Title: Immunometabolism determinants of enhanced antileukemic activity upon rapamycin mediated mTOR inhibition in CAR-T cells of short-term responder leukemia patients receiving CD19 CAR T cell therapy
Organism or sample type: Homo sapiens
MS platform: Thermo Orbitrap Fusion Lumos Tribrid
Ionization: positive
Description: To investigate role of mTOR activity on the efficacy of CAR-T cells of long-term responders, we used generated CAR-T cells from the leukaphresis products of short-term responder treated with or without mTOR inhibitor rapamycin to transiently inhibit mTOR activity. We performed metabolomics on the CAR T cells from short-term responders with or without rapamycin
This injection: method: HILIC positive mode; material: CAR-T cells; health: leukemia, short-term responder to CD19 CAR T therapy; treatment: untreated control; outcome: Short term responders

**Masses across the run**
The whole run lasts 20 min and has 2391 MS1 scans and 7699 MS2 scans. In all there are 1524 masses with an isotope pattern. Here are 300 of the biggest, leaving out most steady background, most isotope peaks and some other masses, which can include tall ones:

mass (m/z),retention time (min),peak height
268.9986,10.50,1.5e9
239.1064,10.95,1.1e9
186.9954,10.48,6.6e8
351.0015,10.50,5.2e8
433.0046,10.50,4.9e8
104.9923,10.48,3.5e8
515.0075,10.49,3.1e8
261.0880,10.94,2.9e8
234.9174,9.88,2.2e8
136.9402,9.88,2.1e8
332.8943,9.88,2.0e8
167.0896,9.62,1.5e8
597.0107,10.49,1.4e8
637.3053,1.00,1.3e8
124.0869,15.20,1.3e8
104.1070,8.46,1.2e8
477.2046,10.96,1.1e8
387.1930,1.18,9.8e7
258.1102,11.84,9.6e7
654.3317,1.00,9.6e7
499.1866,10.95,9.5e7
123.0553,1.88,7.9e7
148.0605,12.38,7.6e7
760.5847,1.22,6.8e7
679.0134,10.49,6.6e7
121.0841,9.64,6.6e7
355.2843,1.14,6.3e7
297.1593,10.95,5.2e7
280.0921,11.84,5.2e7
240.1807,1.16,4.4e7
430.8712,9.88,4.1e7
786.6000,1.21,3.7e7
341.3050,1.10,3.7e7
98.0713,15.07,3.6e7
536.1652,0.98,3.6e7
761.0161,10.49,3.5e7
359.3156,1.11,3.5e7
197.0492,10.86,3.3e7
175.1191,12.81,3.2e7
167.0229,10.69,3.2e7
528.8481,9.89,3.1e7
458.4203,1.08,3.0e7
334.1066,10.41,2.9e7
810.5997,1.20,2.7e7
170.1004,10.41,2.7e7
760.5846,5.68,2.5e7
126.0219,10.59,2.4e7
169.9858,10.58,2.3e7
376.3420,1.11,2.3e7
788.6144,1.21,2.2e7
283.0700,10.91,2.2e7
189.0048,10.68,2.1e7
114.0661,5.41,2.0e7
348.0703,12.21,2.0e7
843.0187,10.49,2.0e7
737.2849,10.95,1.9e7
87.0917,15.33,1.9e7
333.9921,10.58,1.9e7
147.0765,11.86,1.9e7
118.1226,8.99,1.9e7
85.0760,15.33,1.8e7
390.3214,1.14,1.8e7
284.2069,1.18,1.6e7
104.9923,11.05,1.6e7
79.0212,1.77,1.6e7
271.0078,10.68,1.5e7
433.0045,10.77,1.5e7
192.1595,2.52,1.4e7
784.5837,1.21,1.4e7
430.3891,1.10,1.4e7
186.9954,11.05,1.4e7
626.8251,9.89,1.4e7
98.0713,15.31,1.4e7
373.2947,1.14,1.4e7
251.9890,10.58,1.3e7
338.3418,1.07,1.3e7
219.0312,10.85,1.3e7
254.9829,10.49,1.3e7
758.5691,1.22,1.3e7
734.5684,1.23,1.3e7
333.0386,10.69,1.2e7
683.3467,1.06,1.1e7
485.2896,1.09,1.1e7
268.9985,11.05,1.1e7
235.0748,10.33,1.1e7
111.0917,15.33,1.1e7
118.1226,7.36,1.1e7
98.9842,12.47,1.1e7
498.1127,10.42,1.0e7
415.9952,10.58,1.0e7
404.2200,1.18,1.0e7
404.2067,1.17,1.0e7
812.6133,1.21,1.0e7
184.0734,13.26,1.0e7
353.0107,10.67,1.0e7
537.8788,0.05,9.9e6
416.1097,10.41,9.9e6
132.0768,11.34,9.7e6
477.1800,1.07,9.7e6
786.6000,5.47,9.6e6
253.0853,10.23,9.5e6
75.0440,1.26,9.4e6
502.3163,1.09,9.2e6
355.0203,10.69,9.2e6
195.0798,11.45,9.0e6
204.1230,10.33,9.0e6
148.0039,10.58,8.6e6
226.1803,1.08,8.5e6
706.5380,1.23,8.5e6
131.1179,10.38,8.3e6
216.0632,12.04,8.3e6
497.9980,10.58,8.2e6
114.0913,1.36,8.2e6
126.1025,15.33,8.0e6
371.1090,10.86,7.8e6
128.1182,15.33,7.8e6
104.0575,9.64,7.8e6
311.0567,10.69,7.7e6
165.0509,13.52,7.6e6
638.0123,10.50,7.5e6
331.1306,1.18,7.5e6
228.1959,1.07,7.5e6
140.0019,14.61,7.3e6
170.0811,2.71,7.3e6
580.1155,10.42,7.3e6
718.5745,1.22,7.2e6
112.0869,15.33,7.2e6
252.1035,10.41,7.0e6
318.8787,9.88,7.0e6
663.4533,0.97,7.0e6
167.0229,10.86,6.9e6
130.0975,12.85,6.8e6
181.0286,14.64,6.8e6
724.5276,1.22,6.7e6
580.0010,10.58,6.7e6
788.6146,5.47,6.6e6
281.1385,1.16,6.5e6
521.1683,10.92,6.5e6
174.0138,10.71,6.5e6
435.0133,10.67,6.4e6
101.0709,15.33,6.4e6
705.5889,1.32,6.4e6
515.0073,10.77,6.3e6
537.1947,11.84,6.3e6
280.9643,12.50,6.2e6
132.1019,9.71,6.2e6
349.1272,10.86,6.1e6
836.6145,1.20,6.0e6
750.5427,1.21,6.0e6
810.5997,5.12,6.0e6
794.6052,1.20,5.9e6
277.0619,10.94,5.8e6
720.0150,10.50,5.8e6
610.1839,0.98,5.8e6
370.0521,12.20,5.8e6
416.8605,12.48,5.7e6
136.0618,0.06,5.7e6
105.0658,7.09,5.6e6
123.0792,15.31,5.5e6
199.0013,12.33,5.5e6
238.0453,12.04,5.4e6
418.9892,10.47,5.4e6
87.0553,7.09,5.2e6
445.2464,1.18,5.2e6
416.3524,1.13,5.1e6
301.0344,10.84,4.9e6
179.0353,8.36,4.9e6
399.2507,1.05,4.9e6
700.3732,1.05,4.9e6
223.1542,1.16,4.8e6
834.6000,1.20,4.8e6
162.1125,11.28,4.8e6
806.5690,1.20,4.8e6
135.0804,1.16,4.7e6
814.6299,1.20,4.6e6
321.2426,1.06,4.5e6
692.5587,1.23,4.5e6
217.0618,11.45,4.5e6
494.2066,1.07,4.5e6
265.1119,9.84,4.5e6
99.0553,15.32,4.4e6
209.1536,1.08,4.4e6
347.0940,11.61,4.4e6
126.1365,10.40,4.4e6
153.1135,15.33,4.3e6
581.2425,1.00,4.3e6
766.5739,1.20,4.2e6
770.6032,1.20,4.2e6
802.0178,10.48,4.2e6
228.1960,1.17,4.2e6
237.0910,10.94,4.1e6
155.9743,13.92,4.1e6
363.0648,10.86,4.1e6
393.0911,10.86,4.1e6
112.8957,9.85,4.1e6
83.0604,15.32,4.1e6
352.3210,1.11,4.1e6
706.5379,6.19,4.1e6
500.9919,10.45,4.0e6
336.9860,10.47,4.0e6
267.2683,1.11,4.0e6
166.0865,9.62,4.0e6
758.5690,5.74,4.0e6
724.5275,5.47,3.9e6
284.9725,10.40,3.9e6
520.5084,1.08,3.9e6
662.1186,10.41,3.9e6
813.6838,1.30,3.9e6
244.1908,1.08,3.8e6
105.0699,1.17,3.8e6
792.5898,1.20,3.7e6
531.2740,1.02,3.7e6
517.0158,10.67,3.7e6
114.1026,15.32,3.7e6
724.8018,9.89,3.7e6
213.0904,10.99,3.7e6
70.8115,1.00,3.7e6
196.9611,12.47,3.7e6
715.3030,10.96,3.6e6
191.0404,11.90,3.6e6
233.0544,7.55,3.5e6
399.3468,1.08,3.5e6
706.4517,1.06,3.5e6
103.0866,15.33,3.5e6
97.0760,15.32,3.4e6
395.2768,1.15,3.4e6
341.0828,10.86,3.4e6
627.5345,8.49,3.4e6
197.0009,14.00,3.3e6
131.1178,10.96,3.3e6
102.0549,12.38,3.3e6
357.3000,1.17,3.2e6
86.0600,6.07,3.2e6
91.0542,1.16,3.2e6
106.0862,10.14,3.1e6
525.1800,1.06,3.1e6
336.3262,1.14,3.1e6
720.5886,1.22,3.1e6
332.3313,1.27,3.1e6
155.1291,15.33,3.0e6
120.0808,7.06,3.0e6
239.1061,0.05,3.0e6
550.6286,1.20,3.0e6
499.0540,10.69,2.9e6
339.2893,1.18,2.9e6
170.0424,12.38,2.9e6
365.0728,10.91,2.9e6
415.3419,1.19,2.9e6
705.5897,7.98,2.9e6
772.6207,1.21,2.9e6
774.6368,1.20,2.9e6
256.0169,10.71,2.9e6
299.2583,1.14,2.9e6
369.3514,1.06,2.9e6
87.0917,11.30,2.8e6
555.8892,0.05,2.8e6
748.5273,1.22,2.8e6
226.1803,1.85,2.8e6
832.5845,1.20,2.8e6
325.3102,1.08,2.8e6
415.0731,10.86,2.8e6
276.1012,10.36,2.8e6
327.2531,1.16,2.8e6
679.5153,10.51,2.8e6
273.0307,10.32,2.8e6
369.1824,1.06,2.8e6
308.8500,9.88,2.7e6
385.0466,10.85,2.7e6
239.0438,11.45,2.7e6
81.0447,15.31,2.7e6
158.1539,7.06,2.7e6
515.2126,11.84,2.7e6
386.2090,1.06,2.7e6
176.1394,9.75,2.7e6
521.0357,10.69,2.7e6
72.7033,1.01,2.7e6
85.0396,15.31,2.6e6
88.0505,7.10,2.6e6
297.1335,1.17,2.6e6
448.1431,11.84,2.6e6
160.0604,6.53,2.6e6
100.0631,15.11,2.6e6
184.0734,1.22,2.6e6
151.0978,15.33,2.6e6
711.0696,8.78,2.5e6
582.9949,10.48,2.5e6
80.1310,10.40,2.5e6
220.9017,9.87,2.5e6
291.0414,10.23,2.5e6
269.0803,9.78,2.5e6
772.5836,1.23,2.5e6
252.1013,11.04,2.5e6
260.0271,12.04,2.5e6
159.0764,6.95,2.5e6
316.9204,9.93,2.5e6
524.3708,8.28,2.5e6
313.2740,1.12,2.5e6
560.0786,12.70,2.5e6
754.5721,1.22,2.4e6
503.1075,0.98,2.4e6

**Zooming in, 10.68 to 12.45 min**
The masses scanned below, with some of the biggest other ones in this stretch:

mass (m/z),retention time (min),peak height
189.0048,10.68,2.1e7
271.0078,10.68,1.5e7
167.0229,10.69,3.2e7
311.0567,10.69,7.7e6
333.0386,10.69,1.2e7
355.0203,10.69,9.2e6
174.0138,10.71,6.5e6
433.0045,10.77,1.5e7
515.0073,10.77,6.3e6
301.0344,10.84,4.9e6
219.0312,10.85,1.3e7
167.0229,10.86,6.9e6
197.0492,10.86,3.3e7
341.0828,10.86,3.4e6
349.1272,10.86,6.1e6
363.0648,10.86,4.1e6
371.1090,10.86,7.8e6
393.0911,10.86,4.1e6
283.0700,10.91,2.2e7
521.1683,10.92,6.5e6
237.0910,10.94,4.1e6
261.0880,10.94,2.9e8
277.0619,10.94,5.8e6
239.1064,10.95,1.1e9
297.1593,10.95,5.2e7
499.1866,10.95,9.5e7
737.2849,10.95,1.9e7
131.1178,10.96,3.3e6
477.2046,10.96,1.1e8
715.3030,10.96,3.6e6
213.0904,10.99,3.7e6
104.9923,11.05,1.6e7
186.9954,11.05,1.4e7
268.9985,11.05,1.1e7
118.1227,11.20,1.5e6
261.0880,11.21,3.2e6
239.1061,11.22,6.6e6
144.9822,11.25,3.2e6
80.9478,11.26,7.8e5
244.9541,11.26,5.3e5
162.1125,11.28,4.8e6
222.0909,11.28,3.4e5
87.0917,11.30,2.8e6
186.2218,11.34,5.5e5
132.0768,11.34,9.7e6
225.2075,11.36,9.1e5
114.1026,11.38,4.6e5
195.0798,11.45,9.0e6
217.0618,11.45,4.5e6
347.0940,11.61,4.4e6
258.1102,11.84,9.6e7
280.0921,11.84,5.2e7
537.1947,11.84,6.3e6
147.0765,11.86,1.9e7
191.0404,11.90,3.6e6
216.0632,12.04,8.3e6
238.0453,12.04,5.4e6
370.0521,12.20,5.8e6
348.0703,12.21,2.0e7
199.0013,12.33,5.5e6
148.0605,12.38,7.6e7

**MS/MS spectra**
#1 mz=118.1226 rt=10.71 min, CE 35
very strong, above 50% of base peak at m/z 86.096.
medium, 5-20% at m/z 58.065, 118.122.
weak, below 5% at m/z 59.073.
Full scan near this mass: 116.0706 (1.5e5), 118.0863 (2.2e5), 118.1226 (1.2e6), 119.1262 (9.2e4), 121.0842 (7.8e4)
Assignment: Ion formula C6H16NO+; adduct and structure open. Estimated probability 1.00.
Peaks:
m/z 58.065 C3H8N+ (loss of C3H8O)
m/z 86.096 C5H12N+ (loss of CH4O)
m/z 118.122 C6H16NO+ (precursor)

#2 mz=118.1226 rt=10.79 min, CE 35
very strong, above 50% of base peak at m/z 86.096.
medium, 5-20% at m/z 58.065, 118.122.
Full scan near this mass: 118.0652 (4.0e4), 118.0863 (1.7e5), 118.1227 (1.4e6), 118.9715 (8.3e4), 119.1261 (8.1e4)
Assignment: Ion formula C6H16NO+; adduct and structure open. Estimated probability 1.00.
Peaks:
m/z 58.065 C3H8N+ (loss of C3H8O)
m/z 86.096 C5H12N+ (loss of CH4O)
m/z 118.122 C6H16NO+ (precursor)

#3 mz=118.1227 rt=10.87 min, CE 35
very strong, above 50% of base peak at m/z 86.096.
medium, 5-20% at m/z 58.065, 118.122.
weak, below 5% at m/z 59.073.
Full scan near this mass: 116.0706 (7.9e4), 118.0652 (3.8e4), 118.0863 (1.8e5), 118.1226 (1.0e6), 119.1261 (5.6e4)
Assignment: Ion formula C6H16NO+; adduct and structure open. Estimated probability 1.00.
Peaks:
m/z 58.065 C3H8N+ (loss of C3H8O)
m/z 86.096 C5H12N+ (loss of CH4O)
m/z 118.122 C6H16NO+ (precursor)

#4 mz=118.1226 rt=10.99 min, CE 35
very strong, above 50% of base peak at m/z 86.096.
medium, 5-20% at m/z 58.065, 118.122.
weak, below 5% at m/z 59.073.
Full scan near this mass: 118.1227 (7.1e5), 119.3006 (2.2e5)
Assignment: Ion formula C6H16NO+; adduct and structure open. Estimated probability 1.00.
Peaks:
m/z 58.065 C3H8N+ (loss of C3H8O)
m/z 86.096 C5H12N+ (loss of CH4O)
m/z 118.122 C6H16NO+ (precursor)

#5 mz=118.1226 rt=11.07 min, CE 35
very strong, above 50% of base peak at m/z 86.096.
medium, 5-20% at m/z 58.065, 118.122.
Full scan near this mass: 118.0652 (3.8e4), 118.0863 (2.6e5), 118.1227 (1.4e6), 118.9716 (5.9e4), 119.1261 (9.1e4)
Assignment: Ion formula C6H16NO+; adduct and structure open. Estimated probability 1.00.
Peaks:
m/z 58.065 C3H8N+ (loss of C3H8O)
m/z 86.096 C5H12N+ (loss of CH4O)
m/z 118.122 C6H16NO+ (precursor)

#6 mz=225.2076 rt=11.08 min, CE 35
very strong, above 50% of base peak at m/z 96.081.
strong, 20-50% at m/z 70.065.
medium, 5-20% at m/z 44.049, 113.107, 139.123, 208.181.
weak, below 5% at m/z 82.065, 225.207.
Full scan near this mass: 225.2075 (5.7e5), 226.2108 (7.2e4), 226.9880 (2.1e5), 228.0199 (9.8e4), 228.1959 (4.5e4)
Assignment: C12H25N4+; most likely C12H24N4 as [M+H]+. No structure assigned. Estimated probability 0.91.
Peaks:
m/z 44.049 C2H6N+
m/z 70.065 C4H8N+
m/z 82.065 C5H8N+
m/z 96.081 C6H10N+
m/z 113.107 C6H13N2+
m/z 139.123 C8H15N2+ (loss of C4H10N2)
m/z 208.181 C12H22N3+ (loss of NH3)
m/z 225.207 C12H25N4+ (precursor)
Possible structures for C12H24N4 [M+H]+ (probability):
CC1CC2NC(C)NC3NC(C)CC(N1)C23, p=0.19
5,12-dimethyl-1,4,8,11-tetrazacyclotetradeca-4,11-diene, CC1=NCCNCCC(C)=NCCNCC1, p=0.08
CC1CC2NC(C)CC3NC(C)CC(N1)N32, p=0.07
other, p=0.66

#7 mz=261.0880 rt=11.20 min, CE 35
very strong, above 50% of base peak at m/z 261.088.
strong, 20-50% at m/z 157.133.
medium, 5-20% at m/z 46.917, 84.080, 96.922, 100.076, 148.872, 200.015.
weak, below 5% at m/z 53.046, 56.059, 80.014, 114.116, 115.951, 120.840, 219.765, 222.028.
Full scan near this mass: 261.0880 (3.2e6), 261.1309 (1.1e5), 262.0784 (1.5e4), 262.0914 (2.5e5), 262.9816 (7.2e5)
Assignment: Ion formula C8H18N2NaO4S+; adduct and structure open. This scan alone may not settle the call.

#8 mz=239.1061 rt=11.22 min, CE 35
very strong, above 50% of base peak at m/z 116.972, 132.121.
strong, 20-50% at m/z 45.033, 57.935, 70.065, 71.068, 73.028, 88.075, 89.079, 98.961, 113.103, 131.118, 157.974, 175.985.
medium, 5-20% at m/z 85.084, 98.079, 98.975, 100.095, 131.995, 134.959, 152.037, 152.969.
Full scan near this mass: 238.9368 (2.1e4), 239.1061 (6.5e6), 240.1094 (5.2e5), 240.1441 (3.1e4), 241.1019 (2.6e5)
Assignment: Ion formula probably C8H19N2O4S+. Much of the strong signal is not assigned to this ion.

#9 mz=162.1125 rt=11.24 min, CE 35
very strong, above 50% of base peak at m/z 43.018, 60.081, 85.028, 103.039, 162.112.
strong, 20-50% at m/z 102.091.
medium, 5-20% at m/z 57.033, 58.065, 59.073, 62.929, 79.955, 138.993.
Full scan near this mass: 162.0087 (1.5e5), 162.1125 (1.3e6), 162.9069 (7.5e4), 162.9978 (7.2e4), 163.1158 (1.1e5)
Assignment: Ion formula C7H16NO3+; adduct and structure open. Estimated probability 1.00. Likely class: Organonitrogen compounds.
Peaks:
m/z 43.018 C2H3O+
m/z 57.033 C3H5O+
m/z 58.065 C3H8N+
m/z 60.081 C3H10N+
m/z 85.028 C4H5O2+
m/z 102.091 C5H12NO+ (loss of C2H4O2)
m/z 103.039 C4H7O3+ (loss of C3H9N)
m/z 162.112 C7H16NO3+ (precursor)

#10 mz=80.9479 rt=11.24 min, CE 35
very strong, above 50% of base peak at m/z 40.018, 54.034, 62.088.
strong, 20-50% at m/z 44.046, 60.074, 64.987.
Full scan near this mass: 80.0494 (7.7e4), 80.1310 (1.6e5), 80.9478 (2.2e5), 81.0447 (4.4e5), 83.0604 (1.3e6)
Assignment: No formula scored well. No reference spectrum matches. The spectrum may be mixed.

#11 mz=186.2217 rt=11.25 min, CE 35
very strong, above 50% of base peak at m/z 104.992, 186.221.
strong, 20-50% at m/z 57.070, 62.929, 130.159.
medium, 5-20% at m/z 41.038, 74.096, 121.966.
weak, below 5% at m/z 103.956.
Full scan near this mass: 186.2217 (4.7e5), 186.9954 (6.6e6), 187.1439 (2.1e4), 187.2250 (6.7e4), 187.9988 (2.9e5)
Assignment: Ion formula C12H28N+; adduct and structure open.

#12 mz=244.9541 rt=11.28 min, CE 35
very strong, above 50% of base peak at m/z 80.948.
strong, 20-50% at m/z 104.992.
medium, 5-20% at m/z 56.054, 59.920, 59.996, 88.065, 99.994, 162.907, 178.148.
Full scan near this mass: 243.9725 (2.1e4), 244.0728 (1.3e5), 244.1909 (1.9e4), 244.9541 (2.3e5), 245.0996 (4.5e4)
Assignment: Reads as salt cluster ion (C4H6O4ClNa4+). Estimated probability 0.97.

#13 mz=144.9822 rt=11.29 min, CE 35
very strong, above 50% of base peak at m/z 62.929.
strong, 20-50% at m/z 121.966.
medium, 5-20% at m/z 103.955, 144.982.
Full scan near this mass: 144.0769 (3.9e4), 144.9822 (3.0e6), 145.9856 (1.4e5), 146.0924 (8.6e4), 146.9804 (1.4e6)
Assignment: Likely inorganic or metal-containing ion. Estimated probability 0.80.

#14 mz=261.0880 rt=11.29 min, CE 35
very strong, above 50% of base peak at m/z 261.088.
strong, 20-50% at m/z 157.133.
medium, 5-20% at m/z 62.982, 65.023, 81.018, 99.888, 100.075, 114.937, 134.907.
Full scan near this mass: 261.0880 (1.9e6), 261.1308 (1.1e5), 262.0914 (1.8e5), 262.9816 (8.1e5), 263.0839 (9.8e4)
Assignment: Best structure, with high confidence: 4-(2-Hydroxyethyl)-1-piperazineethanesulfonic acid, O=S(=O)(O)CCN1CCN(CCO)CC1 (C8H18N2O4S, [M+Na]+). Estimated probability 0.91. Likely class: Diazinanes. This scan alone may not settle the call.
Peaks:
m/z 65.023 CH5O3+
m/z 100.075 C5H10NO+
m/z 157.133 C8H17N2O+ (*CCN1CCN(CCO)CC1)
m/z 261.088 C8H18N2NaO4S+ (precursor)
Possible structures for C8H18N2O4S [M+Na]+ (probability):
4-(2-Hydroxyethyl)-1-piperazineethanesulfonic acid, O=S(=O)(O)CCN1CCN(CCO)CC1, p=0.91
other, p=0.09

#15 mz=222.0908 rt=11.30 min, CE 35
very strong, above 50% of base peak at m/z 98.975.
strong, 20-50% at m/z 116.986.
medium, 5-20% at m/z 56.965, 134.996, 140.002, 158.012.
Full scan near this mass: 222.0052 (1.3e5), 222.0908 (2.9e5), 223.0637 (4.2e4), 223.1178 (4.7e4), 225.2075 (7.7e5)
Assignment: Reads as calcium adduct ion (CaC9H19O2Na+). Estimated probability 0.57.

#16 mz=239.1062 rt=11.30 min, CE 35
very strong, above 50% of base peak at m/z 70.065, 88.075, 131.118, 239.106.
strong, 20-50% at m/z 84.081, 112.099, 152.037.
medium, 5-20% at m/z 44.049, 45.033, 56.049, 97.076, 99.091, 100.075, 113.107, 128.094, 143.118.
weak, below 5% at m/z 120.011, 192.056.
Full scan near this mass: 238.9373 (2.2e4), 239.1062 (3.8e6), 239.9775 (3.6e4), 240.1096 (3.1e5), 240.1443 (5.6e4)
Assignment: [M+H]+ of 4-(2-Hydroxyethyl)-1-piperazineethanesulfonic acid (C8H18N2O4S); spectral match. O=S(=O)([O-])CCN1CC[NH+](CCO)CC1. Compound class: Organoheterocyclic compounds > Diazinanes.
Peaks:
m/z 44.049 C2H6N+
m/z 45.033 C2H5O+
m/z 70.065 C4H8N+
m/z 84.081 C5H10N+
m/z 88.075 C4H10NO+
m/z 97.076 C5H9N2+
m/z 99.091 C5H11N2+
m/z 100.075 C5H10NO+
m/z 131.118 C6H15N2O+
m/z 143.118 C7H15N2O+ (loss of CH4O3S)
m/z 152.037 C4H10NO3S+ (loss of C4H9NO)
m/z 239.106 C8H19N2O4S+ (precursor)

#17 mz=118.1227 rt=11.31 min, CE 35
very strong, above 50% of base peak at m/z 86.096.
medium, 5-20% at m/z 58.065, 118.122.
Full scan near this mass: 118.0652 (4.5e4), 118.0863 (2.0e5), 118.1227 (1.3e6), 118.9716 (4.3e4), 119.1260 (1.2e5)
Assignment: Ion formula C6H16NO+; adduct and structure open. Estimated probability 1.00.
Peaks:
m/z 58.065 C3H8N+ (loss of C3H8O)
m/z 86.096 C5H12N+ (loss of CH4O)
m/z 118.122 C6H16NO+ (precursor)

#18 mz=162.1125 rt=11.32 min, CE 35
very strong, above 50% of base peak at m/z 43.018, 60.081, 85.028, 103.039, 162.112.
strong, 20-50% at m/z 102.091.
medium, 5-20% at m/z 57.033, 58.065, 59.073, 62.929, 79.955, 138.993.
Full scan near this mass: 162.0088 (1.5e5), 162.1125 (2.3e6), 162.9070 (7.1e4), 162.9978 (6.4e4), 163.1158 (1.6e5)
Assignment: Ion formula C7H16NO3+; adduct and structure open. Estimated probability 1.00. Likely class: Organonitrogen compounds.
Peaks:
m/z 43.018 C2H3O+
m/z 57.033 C3H5O+
m/z 58.065 C3H8N+
m/z 60.081 C3H10N+
m/z 85.028 C4H5O2+
m/z 102.091 C5H12NO+ (loss of C2H4O2)
m/z 103.039 C4H7O3+ (loss of C3H9N)
m/z 162.112 C7H16NO3+ (precursor)

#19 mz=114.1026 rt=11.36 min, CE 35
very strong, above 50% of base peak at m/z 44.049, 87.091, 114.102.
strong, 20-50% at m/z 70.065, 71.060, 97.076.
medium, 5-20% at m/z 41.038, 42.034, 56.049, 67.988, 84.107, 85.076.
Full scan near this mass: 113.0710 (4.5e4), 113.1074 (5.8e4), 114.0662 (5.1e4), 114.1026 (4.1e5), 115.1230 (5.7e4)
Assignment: C5H12N3+; most likely C5H11N3 as [M+H]+. No structure assigned. Estimated probability 0.99.
Peaks:
m/z 41.038 C3H5+ (loss of C2H7N3)
m/z 42.034 C2H4N+ (loss of C3H8N2)
m/z 44.049 C2H6N+ (loss of C3H6N2)
m/z 56.049 C3H6N+ (loss of C2H6N2)
m/z 70.065 C4H8N+ (loss of CH4N2)
m/z 71.060 C3H7N2+ (loss of C2H5N)
m/z 85.076 C4H9N2+ (loss of CH3N)
m/z 87.091 C4H11N2+ (loss of HCN)
m/z 97.076 C5H9N2+ (loss of NH3)
m/z 114.102 C5H12N3+ (precursor)
Possible structures for C5H11N3 [M+H]+ (probability):
piperazin-1-ylmethanimine, N=CN1CCNCC1, p=0.28
6-methyl-1,2,3,6-tetrahydropyrazin-5-amine, CC1NCCN=C1N, p=0.05
2-(4,5-dihydroimidazol-1-yl)ethanamine, NCCN1C=NCC1, p=0.05
other, p=0.62

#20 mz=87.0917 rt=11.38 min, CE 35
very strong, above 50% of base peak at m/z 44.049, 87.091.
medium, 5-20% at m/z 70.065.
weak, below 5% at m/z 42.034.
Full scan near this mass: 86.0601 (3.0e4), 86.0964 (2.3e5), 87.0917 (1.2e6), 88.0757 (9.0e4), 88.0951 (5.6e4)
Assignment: Ion formula C4H11N2+; adduct and structure open. Estimated probability 1.00. Likely class: Diazinanes.
Peaks:
m/z 42.034 C2H4N+ (loss of C2H7N)
m/z 44.049 C2H6N+ (loss of C2H5N)
m/z 70.065 C4H8N+ (loss of NH3)
m/z 87.091 C4H11N2+ (precursor)

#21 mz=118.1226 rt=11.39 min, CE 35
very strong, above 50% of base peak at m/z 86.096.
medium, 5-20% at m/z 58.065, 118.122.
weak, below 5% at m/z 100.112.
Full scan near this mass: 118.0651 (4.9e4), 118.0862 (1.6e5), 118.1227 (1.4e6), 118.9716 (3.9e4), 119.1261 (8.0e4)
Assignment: Ion formula C6H16NO+; adduct and structure open. Estimated probability 1.00.
Peaks:
m/z 58.065 C3H8N+ (loss of C3H8O)
m/z 86.096 C5H12N+ (loss of CH4O)
m/z 100.112 C6H14N+ (loss of H2O)
m/z 118.122 C6H16NO+ (precursor)

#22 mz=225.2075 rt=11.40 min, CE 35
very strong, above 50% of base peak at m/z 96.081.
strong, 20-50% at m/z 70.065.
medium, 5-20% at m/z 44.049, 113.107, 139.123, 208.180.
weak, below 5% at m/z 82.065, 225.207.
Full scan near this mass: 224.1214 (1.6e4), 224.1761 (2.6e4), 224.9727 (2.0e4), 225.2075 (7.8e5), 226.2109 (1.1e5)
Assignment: C12H25N4+; most likely C12H24N4 as [M+H]+. No structure assigned. Estimated probability 0.91.
Peaks:
m/z 44.049 C2H6N+
m/z 70.065 C4H8N+
m/z 82.065 C5H8N+
m/z 96.081 C6H10N+
m/z 113.107 C6H13N2+
m/z 139.123 C8H15N2+ (loss of C4H10N2)
m/z 208.180 C12H22N3+ (loss of NH3)
m/z 225.207 C12H25N4+ (precursor)
Possible structures for C12H24N4 [M+H]+ (probability):
CC1CC2NC(C)NC3NC(C)CC(N1)C23, p=0.19
5,12-dimethyl-1,4,8,11-tetrazacyclotetradeca-4,11-diene, CC1=NCCNCCC(C)=NCCNCC1, p=0.08
CC1CC2NC(C)CC3NC(C)CC(N1)N32, p=0.07
other, p=0.66

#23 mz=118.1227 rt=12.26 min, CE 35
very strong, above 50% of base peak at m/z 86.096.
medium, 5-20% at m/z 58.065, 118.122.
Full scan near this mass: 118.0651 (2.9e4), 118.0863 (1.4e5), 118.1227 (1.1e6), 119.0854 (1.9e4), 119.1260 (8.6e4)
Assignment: Ion formula C6H16NO+; adduct and structure open. Estimated probability 1.00.
Peaks:
m/z 58.065 C3H8N+ (loss of C3H8O)
m/z 86.096 C5H12N+ (loss of CH4O)
m/z 118.122 C6H16NO+ (precursor)

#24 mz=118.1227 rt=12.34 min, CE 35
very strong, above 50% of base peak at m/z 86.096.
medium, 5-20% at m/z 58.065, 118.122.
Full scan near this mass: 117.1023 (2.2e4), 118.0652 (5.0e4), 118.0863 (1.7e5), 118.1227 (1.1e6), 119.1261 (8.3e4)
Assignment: Ion formula C6H16NO+; adduct and structure open. Estimated probability 1.00.
Peaks:
m/z 58.065 C3H8N+ (loss of C3H8O)
m/z 86.096 C5H12N+ (loss of CH4O)
m/z 118.122 C6H16NO+ (precursor)

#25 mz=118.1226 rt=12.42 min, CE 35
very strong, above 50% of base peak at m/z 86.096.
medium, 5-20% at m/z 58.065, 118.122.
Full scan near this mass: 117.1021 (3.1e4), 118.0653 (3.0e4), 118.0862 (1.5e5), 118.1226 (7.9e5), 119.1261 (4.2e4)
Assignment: Ion formula C6H16NO+; adduct and structure open. Estimated probability 1.00.
Peaks:
m/z 58.065 C3H8N+ (loss of C3H8O)
m/z 86.096 C5H12N+ (loss of CH4O)
m/z 118.122 C6H16NO+ (precursor)

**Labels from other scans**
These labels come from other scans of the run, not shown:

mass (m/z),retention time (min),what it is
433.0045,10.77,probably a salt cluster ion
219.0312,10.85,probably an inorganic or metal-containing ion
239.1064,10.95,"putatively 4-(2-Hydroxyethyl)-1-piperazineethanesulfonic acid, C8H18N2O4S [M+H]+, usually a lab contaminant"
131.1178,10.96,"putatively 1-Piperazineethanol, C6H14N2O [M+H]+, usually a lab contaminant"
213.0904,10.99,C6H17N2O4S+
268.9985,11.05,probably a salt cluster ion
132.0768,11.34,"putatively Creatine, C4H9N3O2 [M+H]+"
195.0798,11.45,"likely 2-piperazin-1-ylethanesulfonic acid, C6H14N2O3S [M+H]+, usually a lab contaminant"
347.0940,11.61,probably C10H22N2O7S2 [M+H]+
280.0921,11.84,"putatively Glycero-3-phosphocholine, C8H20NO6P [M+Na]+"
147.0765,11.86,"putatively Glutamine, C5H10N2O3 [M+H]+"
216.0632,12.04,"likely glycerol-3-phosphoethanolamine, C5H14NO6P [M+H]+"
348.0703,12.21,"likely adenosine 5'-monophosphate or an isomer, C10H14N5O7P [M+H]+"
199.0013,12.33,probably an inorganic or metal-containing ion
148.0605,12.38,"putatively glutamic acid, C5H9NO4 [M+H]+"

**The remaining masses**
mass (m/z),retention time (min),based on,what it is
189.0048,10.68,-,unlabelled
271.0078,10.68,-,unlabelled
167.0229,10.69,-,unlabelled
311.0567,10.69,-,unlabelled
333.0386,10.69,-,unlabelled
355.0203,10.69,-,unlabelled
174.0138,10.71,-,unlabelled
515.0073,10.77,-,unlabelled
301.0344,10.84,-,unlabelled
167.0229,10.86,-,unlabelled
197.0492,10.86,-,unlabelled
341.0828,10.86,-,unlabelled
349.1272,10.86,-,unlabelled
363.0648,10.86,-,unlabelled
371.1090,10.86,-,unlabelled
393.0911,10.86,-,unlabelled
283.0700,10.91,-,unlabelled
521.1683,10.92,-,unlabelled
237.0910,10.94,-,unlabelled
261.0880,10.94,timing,"probably [M+Na]+ of the molecule that gives 239.1064 (C8H18N2O4S), usually a lab contaminant"
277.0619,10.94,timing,"probably [M+K]+ of the molecule that gives 239.1064 (C8H18N2O4S), usually a lab contaminant"
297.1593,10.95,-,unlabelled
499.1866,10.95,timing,"probably [2M+Na]+ of the molecule that gives 239.1064 (C8H18N2O4S), usually a lab contaminant"
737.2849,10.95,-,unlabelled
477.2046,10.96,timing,"probably [2M+H]+ of the molecule that gives 239.1064 (C8H18N2O4S), usually a lab contaminant"
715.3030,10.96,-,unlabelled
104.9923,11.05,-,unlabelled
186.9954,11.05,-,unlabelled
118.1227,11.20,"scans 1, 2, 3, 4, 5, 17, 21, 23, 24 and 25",C6H16NO+
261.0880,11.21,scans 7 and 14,"likely 4-(2-Hydroxyethyl)-1-piperazineethanesulfonic acid, C8H18N2O4S [M+Na]+, usually a lab contaminant"
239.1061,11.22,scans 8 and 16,"putatively 4-(2-Hydroxyethyl)-1-piperazineethanesulfonic acid, C8H18N2O4S [M+H]+, usually a lab contaminant"
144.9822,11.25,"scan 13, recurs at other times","probably an inorganic or metal-containing ion (perhaps background, or a peak's tail)"
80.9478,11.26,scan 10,unlabelled
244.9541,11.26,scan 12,probably a salt cluster ion
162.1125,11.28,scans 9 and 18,C7H16NO3+
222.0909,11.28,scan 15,probably a calcium adduct ion
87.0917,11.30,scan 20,C4H11N2+
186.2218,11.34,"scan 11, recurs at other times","probably C12H28N+ (perhaps background, or a peak's tail)"
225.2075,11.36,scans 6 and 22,probably C12H24N4 [M+H]+
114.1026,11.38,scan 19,probably C5H11N3 [M+H]+
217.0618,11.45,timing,"probably [M+Na]+ of the molecule that gives 195.0798 (likely 2-piperazin-1-ylethanesulfonic acid), usually a lab contaminant"
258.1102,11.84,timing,probably [M+H]+ of the molecule that gives 280.0921 (putatively Glycero-3-phosphocholine)
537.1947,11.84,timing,probably [2M+Na]+ of the molecule that gives 280.0921 (putatively Glycero-3-phosphocholine)
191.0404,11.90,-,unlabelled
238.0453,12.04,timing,probably [M+Na]+ of the molecule that gives 216.0632 (likely glycerol-3-phosphoethanolamine)
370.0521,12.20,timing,probably [M+Na]+ of the molecule that gives 348.0703 (likely adenosine 5'-monophosphate or an isomer)

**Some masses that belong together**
- At 10.95 min, 5 masses probably come from one molecule, putatively 4-(2-Hydroxyethyl)-1-piperazineethanesulfonic acid (C8H18N2O4S), usually a lab contaminant: 239.1064 [M+H]+, 261.0880 [M+Na]+, 277.0619 [M+K]+, 477.2046 [2M+H]+ and 499.1866 [2M+Na]+.
- At 11.45 min, 2 masses probably come from one molecule, likely 2-piperazin-1-ylethanesulfonic acid (C6H14N2O3S), usually a lab contaminant: 195.0798 [M+H]+ and 217.0618 [M+Na]+.
- At 11.84 min, 3 masses probably come from one molecule, putatively Glycero-3-phosphocholine (C8H20NO6P): 280.0921 [M+Na]+, 258.1102 [M+H]+ and 537.1947 [2M+Na]+.
- At 12.04 min, 2 masses probably come from one molecule, likely glycerol-3-phosphoethanolamine (C5H14NO6P): 216.0632 [M+H]+ and 238.0453 [M+Na]+.
- At 12.21 min, 2 masses probably come from one molecule, likely adenosine 5'-monophosphate or an isomer (C10H14N5O7P): 348.0703 [M+H]+ and 370.0521 [M+Na]+.